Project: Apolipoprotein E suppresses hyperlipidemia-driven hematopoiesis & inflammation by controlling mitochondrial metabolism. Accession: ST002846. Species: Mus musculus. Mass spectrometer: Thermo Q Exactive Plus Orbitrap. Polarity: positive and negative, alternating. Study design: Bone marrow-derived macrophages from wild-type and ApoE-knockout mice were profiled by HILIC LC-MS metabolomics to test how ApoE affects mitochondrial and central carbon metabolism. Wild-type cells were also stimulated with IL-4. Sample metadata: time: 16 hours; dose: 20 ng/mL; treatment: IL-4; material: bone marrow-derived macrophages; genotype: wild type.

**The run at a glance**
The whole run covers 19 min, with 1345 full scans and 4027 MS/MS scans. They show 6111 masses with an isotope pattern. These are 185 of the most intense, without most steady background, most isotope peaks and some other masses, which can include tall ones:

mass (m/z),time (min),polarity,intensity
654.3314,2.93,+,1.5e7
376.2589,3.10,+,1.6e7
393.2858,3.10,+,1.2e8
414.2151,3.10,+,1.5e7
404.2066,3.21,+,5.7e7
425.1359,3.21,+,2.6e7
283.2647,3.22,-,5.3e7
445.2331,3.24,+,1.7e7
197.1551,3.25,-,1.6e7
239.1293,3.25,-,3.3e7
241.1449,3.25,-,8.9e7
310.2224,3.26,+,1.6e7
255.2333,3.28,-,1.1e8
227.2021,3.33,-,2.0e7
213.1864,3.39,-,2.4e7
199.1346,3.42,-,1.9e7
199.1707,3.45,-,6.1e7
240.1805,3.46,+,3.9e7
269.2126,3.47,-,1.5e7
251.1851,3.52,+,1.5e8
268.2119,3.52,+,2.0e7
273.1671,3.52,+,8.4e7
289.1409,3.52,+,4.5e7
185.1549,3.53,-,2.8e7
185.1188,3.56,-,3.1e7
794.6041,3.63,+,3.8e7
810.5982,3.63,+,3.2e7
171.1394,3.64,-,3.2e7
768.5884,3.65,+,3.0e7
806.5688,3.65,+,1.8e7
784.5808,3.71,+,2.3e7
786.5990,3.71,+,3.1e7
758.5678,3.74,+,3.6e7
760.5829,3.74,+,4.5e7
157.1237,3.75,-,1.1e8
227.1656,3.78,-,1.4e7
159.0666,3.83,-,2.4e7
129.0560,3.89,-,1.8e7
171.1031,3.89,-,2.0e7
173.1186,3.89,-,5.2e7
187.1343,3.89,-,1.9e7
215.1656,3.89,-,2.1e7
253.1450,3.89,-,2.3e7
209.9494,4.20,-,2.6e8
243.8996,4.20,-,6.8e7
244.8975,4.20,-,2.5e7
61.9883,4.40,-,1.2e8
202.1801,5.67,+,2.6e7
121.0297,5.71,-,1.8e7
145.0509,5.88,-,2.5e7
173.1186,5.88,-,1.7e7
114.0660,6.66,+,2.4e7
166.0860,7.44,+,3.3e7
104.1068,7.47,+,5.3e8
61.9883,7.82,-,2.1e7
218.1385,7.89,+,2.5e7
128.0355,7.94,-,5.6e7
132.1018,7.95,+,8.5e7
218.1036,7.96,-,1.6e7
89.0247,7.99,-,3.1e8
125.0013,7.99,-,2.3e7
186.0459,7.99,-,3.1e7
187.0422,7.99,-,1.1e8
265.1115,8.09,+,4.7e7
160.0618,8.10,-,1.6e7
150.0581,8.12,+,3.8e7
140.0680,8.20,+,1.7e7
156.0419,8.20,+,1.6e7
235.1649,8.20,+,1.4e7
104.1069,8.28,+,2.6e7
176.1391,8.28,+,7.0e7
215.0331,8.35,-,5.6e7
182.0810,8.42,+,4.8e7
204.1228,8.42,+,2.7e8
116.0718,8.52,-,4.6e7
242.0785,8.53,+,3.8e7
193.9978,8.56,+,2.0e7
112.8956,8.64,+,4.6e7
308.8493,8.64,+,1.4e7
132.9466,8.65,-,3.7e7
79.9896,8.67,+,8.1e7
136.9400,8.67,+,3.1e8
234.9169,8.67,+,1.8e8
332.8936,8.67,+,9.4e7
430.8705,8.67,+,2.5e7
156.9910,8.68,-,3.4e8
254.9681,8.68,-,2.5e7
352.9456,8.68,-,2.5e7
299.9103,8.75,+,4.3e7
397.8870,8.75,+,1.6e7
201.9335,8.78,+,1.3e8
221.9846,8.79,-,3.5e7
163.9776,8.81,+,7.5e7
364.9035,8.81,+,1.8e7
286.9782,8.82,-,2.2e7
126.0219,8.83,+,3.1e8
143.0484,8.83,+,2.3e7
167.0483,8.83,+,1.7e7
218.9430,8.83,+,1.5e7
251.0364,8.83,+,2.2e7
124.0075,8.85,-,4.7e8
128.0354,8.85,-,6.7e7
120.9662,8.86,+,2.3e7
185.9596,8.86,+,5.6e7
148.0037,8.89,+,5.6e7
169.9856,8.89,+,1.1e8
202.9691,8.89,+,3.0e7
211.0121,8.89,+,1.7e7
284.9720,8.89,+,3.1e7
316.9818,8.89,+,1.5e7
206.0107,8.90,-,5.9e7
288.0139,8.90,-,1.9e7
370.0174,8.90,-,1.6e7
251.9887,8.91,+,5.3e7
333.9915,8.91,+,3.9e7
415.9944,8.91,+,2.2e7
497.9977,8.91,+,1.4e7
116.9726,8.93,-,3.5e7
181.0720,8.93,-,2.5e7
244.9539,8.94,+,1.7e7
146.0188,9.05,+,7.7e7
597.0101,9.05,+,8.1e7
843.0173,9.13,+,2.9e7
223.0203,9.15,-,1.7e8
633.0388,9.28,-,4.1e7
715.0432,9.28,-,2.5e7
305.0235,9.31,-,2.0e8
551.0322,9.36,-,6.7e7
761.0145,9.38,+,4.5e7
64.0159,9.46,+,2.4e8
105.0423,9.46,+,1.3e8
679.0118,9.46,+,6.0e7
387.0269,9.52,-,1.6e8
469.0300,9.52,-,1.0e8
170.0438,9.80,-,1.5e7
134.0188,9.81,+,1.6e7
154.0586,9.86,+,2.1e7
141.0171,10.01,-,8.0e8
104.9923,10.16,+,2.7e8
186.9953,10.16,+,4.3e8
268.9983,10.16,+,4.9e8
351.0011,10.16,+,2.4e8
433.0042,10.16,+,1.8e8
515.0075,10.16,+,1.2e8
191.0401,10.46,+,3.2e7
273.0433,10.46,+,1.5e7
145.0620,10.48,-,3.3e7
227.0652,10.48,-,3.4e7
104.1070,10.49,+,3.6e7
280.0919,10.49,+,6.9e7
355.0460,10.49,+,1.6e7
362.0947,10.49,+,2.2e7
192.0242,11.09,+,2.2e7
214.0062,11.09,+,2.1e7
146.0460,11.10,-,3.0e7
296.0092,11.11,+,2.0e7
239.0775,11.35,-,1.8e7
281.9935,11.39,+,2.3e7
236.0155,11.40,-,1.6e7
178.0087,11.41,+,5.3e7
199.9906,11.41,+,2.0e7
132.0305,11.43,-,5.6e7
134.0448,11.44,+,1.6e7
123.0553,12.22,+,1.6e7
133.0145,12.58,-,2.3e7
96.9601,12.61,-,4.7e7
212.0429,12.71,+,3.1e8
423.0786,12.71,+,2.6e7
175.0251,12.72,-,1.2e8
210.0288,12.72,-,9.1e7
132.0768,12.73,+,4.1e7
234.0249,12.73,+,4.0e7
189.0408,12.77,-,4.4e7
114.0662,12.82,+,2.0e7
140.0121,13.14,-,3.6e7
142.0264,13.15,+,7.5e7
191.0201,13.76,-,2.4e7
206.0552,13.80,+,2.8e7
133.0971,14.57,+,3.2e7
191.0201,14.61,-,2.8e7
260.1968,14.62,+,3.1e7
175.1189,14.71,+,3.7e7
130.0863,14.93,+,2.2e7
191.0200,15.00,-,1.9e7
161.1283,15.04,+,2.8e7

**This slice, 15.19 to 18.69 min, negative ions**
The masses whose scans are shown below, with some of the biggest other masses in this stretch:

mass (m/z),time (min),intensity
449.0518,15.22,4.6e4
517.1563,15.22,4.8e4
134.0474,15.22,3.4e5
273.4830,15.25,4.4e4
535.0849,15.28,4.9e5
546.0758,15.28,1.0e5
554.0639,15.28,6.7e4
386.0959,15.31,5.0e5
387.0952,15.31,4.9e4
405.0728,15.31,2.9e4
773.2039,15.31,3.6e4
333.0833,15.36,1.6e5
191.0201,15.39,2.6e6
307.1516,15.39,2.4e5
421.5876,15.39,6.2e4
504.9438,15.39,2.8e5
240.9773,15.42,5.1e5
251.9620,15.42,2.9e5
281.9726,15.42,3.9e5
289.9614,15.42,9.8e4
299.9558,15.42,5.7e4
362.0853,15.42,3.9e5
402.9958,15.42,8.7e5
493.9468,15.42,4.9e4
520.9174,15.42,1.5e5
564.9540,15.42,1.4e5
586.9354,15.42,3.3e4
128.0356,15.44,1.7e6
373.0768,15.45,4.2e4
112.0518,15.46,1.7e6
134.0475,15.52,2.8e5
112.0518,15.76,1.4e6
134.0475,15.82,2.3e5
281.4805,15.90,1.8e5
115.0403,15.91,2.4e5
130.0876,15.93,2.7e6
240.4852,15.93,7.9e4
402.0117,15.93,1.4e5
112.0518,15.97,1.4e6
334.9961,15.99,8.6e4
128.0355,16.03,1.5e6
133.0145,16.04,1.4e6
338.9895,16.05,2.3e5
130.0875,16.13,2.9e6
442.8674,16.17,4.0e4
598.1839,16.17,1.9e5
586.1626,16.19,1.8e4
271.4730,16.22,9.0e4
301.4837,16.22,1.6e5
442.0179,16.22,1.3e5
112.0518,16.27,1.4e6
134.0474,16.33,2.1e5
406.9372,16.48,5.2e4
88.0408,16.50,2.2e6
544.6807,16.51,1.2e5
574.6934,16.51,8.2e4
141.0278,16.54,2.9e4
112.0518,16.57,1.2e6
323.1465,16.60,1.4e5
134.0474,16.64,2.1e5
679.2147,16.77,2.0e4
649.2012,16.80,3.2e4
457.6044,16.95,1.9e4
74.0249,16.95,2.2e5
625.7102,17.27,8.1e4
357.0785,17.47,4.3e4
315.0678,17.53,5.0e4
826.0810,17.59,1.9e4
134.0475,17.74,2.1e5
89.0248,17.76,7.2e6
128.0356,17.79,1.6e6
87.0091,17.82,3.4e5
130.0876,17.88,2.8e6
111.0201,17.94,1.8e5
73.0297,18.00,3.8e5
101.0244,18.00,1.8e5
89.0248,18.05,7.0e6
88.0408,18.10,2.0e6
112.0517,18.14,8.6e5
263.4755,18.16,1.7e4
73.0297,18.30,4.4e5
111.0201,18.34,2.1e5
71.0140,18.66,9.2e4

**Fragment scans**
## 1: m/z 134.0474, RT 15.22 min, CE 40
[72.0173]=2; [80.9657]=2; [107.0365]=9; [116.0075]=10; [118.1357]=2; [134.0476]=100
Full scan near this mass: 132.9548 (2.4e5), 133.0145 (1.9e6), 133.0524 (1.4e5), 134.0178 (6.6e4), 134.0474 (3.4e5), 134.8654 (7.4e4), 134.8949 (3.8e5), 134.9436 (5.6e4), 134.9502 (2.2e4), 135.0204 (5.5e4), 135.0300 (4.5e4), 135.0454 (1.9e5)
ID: Composition C5H4N5-; not identified further.

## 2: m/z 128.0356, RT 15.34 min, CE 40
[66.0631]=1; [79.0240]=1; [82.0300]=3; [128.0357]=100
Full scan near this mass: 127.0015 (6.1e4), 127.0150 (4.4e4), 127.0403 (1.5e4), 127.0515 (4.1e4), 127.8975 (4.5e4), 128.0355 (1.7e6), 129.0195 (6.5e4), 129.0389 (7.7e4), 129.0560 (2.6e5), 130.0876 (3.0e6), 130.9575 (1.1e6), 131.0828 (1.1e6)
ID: Composition C5H6NO3-; not identified further.

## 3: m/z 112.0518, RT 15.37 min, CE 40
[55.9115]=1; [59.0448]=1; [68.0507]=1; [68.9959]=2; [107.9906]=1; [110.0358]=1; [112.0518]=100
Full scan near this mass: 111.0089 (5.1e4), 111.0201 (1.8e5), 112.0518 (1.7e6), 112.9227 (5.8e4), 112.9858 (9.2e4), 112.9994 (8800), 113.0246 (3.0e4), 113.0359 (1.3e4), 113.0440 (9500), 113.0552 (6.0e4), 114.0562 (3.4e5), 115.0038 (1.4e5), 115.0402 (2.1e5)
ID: Composition C4H6N3O-; not identified further. This scan alone may not settle the call.

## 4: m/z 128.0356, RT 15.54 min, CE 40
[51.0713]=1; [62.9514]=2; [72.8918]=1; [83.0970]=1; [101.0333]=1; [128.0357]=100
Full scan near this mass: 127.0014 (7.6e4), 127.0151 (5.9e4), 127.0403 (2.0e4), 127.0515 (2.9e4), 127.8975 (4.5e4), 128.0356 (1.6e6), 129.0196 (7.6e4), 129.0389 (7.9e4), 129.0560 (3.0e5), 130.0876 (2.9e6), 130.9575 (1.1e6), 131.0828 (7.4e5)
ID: Best ion formula, uncertain: C5H6NO3-.

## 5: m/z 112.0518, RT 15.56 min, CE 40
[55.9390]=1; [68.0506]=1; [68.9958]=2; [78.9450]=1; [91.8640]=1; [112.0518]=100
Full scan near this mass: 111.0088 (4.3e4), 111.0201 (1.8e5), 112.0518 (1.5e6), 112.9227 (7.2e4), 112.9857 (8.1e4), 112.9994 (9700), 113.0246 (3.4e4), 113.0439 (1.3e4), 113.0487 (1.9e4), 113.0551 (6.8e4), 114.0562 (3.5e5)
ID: C4H6N3O-; most likely C4H7N3O as [M-H]-. No structure assigned.

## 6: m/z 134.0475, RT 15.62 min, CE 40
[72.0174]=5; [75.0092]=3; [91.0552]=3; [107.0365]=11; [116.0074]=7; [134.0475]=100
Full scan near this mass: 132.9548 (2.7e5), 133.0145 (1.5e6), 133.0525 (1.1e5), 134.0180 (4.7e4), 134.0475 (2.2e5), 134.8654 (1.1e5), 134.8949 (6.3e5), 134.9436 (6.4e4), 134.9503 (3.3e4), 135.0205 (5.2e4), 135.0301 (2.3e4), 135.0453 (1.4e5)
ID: Composition C5H4N5-; not identified further.

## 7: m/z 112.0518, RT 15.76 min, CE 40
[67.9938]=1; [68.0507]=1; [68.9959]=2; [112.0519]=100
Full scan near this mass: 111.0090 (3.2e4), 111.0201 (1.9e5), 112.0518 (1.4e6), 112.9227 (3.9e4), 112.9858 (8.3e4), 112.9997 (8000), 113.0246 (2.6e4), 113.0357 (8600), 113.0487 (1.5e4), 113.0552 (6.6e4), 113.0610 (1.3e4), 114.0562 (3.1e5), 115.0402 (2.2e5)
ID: C4H6N3O-; most likely C4H7N3O as [M-H]-. No structure assigned.

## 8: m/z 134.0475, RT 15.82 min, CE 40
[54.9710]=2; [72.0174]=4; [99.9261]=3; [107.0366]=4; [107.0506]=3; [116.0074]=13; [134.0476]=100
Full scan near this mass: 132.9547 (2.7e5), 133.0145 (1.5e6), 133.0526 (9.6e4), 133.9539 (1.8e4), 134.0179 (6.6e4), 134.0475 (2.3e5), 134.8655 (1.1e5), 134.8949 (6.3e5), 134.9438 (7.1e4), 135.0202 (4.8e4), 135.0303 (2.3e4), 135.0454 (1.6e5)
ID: Composition C5H4N5-; not identified further.

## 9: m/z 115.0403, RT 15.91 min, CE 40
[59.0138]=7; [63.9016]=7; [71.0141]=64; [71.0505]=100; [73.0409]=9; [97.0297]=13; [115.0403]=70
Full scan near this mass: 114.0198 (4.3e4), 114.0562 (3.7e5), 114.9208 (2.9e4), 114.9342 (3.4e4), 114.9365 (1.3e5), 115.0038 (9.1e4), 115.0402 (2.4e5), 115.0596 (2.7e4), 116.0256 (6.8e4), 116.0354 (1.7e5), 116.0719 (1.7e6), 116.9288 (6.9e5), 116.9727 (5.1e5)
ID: Composition C5H7O3-; not identified further.
Peak assignments: m/z 59.0138 C2H3O2- loss of C3H4O; m/z 71.0141 C3H3O2- loss of C2H4O; m/z 71.0505 C4H7O- loss of CO2; m/z 97.0297 C5H5O2- loss of H2O; m/z 115.0403 precursor

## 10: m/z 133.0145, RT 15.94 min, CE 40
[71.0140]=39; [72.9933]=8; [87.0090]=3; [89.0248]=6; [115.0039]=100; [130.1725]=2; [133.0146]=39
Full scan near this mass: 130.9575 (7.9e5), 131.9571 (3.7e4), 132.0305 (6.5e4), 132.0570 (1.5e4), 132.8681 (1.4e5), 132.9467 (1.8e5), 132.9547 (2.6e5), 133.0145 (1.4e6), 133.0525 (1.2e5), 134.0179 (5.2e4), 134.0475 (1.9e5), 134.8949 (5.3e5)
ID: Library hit: Malic acid; C4H6O5; [M-H]-; O=C(O)CC(O)C(=O)O. Compound class: Organic acids and derivatives / Hydroxy acids and derivatives.
Peak assignments: m/z 71.0140 C3H3O2- loss of CH2O3; m/z 72.9933 C2HO3- loss of C2H4O2; m/z 87.0090 C3H3O3- loss of CH2O2; m/z 89.0248 C3H5O3- loss of CO2; m/z 115.0039 C4H3O4- loss of H2O; m/z 133.0146 precursor

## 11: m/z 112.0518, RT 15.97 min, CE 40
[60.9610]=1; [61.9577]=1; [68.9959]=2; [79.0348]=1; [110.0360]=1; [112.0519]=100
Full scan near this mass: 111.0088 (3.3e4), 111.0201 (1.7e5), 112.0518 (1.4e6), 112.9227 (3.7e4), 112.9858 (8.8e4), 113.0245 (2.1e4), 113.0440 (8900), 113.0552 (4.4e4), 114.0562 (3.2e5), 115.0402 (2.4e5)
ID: Best ion formula, uncertain: C4H6N3O-.

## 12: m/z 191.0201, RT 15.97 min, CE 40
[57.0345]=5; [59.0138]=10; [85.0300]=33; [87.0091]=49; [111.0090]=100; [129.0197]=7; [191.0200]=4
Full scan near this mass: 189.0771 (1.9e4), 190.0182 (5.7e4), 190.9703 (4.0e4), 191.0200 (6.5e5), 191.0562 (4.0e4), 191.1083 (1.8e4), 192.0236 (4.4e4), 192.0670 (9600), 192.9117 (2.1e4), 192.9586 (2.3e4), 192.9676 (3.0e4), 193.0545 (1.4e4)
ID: [M-H]-, C6H8O7, O=C(O)CC(O)(CC(=O)O)C(=O)O, Citric acid [level 2] A positional isomer or stereoisomer could give the same spectrum. Class: Carboxylic acids and derivatives.
Peak assignments: m/z 57.0345 C3H5O- loss of C3H2O6; m/z 59.0138 C2H3O2- acetate or sugar cross-ring ion; m/z 85.0300 C4H5O2- loss of C2H2O5; m/z 87.0091 C3H3O3- loss of C3H4O4; m/z 111.0090 C5H3O3- loss of CH4O4; m/z 129.0197 C5H5O4- loss of CH2O3; m/z 191.0200 precursor

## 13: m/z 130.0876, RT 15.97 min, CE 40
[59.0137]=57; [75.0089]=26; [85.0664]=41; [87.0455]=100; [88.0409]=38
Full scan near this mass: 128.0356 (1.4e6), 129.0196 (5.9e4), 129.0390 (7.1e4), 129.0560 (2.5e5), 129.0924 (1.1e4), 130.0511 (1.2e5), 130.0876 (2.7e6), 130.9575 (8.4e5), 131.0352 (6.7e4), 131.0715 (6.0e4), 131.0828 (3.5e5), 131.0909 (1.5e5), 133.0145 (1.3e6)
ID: Composition C6H12NO2-; not identified further.
Peak assignments: m/z 59.0137 C2H3O2- loss of C4H9N; m/z 85.0664 C5H9O- loss of CH3NO; m/z 87.0455 C4H7O2- loss of C2H5N; m/z 88.0409 C3H6NO2- loss of C3H6

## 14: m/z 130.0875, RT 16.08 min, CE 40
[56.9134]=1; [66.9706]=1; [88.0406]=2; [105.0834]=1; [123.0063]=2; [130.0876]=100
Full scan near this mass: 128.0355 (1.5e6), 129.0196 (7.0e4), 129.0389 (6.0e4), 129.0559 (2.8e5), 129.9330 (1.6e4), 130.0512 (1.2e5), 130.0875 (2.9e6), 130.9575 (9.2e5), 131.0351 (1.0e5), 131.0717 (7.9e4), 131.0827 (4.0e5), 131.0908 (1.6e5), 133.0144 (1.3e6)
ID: Composition C6H12NO2-; not identified further.

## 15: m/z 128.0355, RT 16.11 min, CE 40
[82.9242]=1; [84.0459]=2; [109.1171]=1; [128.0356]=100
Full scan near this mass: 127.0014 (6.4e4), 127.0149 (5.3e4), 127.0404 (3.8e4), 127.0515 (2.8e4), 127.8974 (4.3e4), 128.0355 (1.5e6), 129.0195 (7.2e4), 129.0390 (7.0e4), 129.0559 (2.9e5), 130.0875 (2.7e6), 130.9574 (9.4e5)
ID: Composition C5H6NO3-; not identified further.

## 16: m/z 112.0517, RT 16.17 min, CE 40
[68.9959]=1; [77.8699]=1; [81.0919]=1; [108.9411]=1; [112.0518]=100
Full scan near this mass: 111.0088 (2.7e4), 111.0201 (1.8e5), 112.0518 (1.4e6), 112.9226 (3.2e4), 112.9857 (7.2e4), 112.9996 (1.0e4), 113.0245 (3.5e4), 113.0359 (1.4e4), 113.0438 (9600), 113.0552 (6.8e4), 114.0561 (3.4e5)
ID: Composition C4H6N3O-; not identified further.

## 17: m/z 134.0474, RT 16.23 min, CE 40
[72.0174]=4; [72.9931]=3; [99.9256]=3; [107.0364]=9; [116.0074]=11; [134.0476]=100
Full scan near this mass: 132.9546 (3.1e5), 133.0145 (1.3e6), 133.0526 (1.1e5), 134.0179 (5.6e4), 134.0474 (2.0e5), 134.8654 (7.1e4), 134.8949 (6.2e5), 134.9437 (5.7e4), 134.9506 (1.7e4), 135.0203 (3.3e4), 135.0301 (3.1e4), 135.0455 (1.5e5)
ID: Composition C5H4N5-; not identified further. This scan alone may not settle the call.

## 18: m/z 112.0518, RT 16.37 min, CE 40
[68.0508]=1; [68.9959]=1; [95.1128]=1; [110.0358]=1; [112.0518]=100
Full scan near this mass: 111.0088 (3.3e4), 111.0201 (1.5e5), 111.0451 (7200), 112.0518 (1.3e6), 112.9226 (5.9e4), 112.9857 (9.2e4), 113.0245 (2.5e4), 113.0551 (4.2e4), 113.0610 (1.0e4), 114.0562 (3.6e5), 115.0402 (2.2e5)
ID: C4H6N3O-; most likely C4H7N3O as [M-H]-. No structure assigned.

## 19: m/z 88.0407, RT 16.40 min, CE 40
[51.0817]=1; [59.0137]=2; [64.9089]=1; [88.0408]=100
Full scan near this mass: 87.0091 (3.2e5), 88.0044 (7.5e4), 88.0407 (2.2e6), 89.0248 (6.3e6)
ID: C3H6NO2-; most likely C3H7NO2 as [M-H]-. No structure assigned.
Peak assignments: m/z 59.0137 C2H3O2- loss of CH3N; m/z 88.0408 precursor
Chance of each structure for C3H7NO2 [M-H]-: beta-Alanine, NCCC(=O)O, p=0.12; none of these, p=0.88

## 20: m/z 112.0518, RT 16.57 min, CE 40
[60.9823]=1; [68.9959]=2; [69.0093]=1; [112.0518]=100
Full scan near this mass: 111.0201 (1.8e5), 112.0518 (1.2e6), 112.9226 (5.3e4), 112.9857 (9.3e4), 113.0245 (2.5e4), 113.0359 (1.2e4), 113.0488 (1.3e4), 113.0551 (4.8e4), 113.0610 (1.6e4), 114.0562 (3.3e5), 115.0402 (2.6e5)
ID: C4H6N3O-; most likely C4H7N3O as [M-H]-. No structure assigned.

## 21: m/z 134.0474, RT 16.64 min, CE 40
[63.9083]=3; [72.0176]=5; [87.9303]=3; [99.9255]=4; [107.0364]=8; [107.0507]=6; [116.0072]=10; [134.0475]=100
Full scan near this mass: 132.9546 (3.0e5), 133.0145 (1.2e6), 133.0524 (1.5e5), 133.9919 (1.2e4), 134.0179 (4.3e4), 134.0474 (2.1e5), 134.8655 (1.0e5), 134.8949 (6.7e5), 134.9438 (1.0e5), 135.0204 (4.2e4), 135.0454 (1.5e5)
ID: Composition C5H4N5-; not identified further.

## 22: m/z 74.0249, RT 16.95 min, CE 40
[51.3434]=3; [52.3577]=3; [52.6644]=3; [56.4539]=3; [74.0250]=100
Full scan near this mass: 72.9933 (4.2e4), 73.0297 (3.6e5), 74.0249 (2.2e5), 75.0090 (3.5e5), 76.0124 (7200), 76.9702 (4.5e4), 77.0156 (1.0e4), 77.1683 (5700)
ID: Composition C2H4NO2-; not identified further. Possibly formed in the source.

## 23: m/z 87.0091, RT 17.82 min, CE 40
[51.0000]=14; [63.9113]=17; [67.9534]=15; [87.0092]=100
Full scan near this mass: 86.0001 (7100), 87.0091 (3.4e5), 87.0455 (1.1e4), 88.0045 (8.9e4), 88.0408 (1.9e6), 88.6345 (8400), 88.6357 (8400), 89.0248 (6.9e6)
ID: Best ion formula, uncertain: C3H3O3-.

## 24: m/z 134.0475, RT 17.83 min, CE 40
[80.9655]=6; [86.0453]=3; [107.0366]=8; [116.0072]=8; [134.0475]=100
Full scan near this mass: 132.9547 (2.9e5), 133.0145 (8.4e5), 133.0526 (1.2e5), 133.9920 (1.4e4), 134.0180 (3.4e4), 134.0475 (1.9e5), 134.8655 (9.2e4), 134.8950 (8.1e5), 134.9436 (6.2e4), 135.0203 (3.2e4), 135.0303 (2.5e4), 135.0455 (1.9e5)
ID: Composition C5H4N5-; not identified further.

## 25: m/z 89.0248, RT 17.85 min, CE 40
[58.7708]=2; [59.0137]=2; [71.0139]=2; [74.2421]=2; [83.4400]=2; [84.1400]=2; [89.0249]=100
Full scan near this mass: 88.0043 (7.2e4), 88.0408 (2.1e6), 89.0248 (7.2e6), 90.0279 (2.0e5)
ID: [M-H]- of C3H6O3; a weak lead is Glyceraldehyde, O=CC(O)CO or something close to it.

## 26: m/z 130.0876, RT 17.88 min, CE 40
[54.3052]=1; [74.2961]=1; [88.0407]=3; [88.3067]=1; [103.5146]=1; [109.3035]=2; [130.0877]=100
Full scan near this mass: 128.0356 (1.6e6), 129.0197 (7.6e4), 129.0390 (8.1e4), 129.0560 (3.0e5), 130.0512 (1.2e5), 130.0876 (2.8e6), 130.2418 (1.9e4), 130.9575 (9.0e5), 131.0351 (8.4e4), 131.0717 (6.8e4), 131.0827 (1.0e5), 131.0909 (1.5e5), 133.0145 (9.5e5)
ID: Composition C6H12NO2-; not identified further. This scan alone may not settle the call.

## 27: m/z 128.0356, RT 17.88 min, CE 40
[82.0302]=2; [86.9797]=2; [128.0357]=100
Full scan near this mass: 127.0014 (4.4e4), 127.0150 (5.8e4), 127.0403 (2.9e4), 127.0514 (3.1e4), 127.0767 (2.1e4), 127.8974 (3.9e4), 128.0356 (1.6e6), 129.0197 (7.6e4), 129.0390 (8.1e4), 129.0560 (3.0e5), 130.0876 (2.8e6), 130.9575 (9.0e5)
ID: Composition C5H6NO3-; not identified further. Class: Carboxylic acids and derivatives. This scan alone may not settle the call.
Peak assignments: m/z 82.0302 C4H4NO- loss of CH2O2; m/z 128.0357 precursor

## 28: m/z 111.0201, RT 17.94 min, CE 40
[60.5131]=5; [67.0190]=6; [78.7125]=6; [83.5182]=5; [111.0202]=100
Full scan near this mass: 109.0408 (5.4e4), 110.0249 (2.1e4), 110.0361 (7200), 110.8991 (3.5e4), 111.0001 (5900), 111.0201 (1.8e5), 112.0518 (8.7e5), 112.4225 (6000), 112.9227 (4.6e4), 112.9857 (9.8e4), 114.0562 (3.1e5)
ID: Composition C4H3N2O2-; not identified further. This scan alone may not settle the call.

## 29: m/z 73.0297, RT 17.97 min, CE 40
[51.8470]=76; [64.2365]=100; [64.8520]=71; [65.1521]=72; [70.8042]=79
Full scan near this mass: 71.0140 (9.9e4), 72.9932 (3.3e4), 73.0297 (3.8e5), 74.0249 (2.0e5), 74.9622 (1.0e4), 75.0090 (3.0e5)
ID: Best ion formula, uncertain: C3H5O2-. This scan alone may not settle the call. Some main peaks are unassigned, so the spectrum may be mixed.

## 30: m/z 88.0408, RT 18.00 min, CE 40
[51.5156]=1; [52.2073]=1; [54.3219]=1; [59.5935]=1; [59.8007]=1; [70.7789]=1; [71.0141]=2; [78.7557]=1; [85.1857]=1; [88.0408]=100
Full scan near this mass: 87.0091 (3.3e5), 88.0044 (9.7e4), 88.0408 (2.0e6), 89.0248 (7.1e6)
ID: Composition C3H6NO2-; not identified further. This scan alone may not settle the call.

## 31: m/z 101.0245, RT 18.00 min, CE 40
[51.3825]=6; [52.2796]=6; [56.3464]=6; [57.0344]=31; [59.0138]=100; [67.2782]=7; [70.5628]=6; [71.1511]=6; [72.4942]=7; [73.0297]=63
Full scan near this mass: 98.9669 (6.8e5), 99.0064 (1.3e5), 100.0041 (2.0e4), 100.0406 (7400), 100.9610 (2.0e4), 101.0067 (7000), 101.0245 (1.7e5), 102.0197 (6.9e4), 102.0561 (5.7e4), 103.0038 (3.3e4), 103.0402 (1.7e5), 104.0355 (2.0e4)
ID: Composition C4H5O3-; not identified further.
Peak assignments: m/z 57.0344 C3H5O- loss of CO2; m/z 59.0138 C2H3O2- loss of C2H2O; m/z 73.0297 C3H5O2- loss of CO

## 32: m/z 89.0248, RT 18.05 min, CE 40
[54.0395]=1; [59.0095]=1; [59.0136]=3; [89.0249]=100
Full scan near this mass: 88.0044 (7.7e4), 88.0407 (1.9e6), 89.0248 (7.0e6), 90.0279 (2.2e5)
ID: C3H5O3-; most likely C3H6O3 as [M-H]-. No structure assigned.
Peak assignments: m/z 59.0136 C2H3O2- loss of CH2O; m/z 89.0249 precursor
Chance of each structure for C3H6O3 [M-H]-: 3-hydroxypropionic acid, O=C(O)CCO, p=0.34; 3-(hydroxymethyl)oxiran-2-ol, OCC1OC1O, p=0.08; oxetane-2,2-diol, OC1(O)CCO1, p=0.07; Methoxyacetic acid, COCC(=O)O, p=0.07; none of these, p=0.44

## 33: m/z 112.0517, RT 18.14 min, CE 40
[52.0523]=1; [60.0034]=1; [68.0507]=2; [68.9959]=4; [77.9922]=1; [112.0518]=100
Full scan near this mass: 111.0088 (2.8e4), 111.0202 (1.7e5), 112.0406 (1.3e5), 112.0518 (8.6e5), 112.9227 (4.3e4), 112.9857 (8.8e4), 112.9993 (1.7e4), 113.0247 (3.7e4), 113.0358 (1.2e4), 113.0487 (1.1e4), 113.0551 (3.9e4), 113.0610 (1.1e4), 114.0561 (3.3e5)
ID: Best ion formula, uncertain: C4H6N3O-.

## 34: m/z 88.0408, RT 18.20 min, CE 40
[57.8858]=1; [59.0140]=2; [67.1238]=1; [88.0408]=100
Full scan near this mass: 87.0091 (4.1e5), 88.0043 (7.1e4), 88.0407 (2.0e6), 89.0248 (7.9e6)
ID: Composition C3H6NO2-; not identified further. This scan alone may not settle the call.

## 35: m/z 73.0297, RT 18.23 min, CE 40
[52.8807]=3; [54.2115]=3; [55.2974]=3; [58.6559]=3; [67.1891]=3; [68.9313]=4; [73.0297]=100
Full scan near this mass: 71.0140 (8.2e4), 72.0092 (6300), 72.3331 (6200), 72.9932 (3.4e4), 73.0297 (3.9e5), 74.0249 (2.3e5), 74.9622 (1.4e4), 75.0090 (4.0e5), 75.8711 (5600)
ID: Best ion formula, uncertain: C3H5O2-. This scan alone may not settle the call.

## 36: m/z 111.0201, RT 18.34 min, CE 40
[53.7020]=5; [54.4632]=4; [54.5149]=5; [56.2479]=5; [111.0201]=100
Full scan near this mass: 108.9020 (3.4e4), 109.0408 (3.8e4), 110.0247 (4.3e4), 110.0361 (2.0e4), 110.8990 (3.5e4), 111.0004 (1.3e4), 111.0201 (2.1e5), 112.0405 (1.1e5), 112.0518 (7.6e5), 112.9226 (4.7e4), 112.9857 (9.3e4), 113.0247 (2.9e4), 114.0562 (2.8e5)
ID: Composition C4H3N2O2-; not identified further. This scan alone may not settle the call.

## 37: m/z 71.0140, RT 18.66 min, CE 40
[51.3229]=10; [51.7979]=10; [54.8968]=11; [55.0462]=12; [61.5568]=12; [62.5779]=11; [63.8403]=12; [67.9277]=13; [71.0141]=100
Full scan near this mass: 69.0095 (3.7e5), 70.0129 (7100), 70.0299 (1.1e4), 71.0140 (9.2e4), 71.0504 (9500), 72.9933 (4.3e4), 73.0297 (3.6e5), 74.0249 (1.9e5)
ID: Composition C3H3O2-; not identified further.

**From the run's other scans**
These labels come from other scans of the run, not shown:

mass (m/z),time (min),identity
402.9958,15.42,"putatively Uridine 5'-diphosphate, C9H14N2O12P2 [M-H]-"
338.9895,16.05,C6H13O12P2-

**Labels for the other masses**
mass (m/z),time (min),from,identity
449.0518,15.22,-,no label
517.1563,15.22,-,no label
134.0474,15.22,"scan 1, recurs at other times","probably C5H4N5- (perhaps background, or a peak's tail)"
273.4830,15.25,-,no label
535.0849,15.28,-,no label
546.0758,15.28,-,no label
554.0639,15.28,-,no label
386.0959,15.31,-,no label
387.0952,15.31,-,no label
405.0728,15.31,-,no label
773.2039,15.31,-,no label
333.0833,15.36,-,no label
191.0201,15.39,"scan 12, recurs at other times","putatively Citric acid, C6H8O7 [M-H]- (perhaps background, or a peak's tail)"
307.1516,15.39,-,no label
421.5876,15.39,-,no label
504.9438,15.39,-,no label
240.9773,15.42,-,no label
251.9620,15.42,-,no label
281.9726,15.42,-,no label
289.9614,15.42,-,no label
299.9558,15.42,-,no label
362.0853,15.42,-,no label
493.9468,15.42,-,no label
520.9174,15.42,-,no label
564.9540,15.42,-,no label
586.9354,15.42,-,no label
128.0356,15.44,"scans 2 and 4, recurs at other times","probably C5H6NO3- (perhaps background, or a peak's tail)"
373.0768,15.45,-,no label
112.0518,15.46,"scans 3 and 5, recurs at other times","probably C4H7N3O [M-H]- (perhaps background, or a peak's tail)"
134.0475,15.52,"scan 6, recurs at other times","probably C5H4N5- (perhaps background, or a peak's tail)"
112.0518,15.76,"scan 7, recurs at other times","probably C4H7N3O [M-H]- (perhaps background, or a peak's tail)"
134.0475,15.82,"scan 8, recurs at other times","probably C5H4N5- (perhaps background, or a peak's tail)"
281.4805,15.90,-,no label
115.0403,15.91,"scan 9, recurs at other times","C5H7O3- (perhaps background, or a peak's tail)"
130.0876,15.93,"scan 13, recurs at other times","C6H12NO2- (perhaps background, or a peak's tail)"
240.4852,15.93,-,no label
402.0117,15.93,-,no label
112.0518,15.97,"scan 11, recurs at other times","tentatively C4H6N3O- (perhaps background, or a peak's tail)"
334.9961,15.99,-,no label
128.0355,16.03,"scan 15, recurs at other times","probably C5H6NO3- (perhaps background, or a peak's tail)"
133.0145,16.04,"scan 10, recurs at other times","putatively Malic acid, C4H6O5 [M-H]- (perhaps background, or a peak's tail)"
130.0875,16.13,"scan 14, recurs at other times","probably C6H12NO2- (perhaps background, or a peak's tail)"
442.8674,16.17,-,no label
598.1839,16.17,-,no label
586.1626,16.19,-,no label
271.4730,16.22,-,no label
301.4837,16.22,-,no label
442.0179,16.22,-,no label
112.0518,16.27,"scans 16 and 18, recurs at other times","probably C4H7N3O [M-H]- (perhaps background, or a peak's tail)"
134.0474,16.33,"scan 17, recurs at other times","probably C5H4N5- (perhaps background, or a peak's tail)"
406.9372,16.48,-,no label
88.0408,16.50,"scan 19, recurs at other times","probably C3H7NO2 [M-H]- (perhaps background, or a peak's tail)"
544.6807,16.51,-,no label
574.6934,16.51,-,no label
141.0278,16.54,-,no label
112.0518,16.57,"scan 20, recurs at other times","probably C4H7N3O [M-H]- (perhaps background, or a peak's tail)"
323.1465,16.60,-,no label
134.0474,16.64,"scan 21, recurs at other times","probably C5H4N5- (perhaps background, or a peak's tail)"
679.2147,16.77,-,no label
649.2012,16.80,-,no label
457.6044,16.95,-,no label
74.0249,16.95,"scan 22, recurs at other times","probably C2H4NO2- (perhaps background, or a peak's tail)"
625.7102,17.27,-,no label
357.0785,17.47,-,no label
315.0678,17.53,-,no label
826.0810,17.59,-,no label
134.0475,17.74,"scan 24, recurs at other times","probably C5H4N5- (perhaps background, or a peak's tail)"
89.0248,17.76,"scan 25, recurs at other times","tentatively Glyceraldehyde or an isomer, C3H6O3 [M-H]- (perhaps background, or a peak's tail)"
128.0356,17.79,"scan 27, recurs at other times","probably C5H6NO3- (perhaps background, or a peak's tail)"
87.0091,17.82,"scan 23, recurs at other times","tentatively C3H3O3- (perhaps background, or a peak's tail)"
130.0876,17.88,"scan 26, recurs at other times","probably C6H12NO2- (perhaps background, or a peak's tail)"
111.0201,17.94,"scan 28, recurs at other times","probably C4H3N2O2- (perhaps background, or a peak's tail)"
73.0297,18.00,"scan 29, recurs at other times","tentatively C3H5O2- (the spectrum may be mixed) (perhaps background, or a peak's tail)"
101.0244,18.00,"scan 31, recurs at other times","C4H5O3- (perhaps background, or a peak's tail)"
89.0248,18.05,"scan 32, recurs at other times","probably C3H6O3 [M-H]- (perhaps background, or a peak's tail)"
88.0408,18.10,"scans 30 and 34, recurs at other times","probably C3H6NO2- (perhaps background, or a peak's tail)"
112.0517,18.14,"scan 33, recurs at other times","tentatively C4H6N3O- (perhaps background, or a peak's tail)"
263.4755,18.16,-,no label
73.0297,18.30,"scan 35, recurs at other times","tentatively C3H5O2- (perhaps background, or a peak's tail)"
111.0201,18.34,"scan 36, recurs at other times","probably C4H3N2O2- (perhaps background, or a peak's tail)"
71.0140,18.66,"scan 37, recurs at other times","probably C3H3O2- (perhaps background, or a peak's tail)"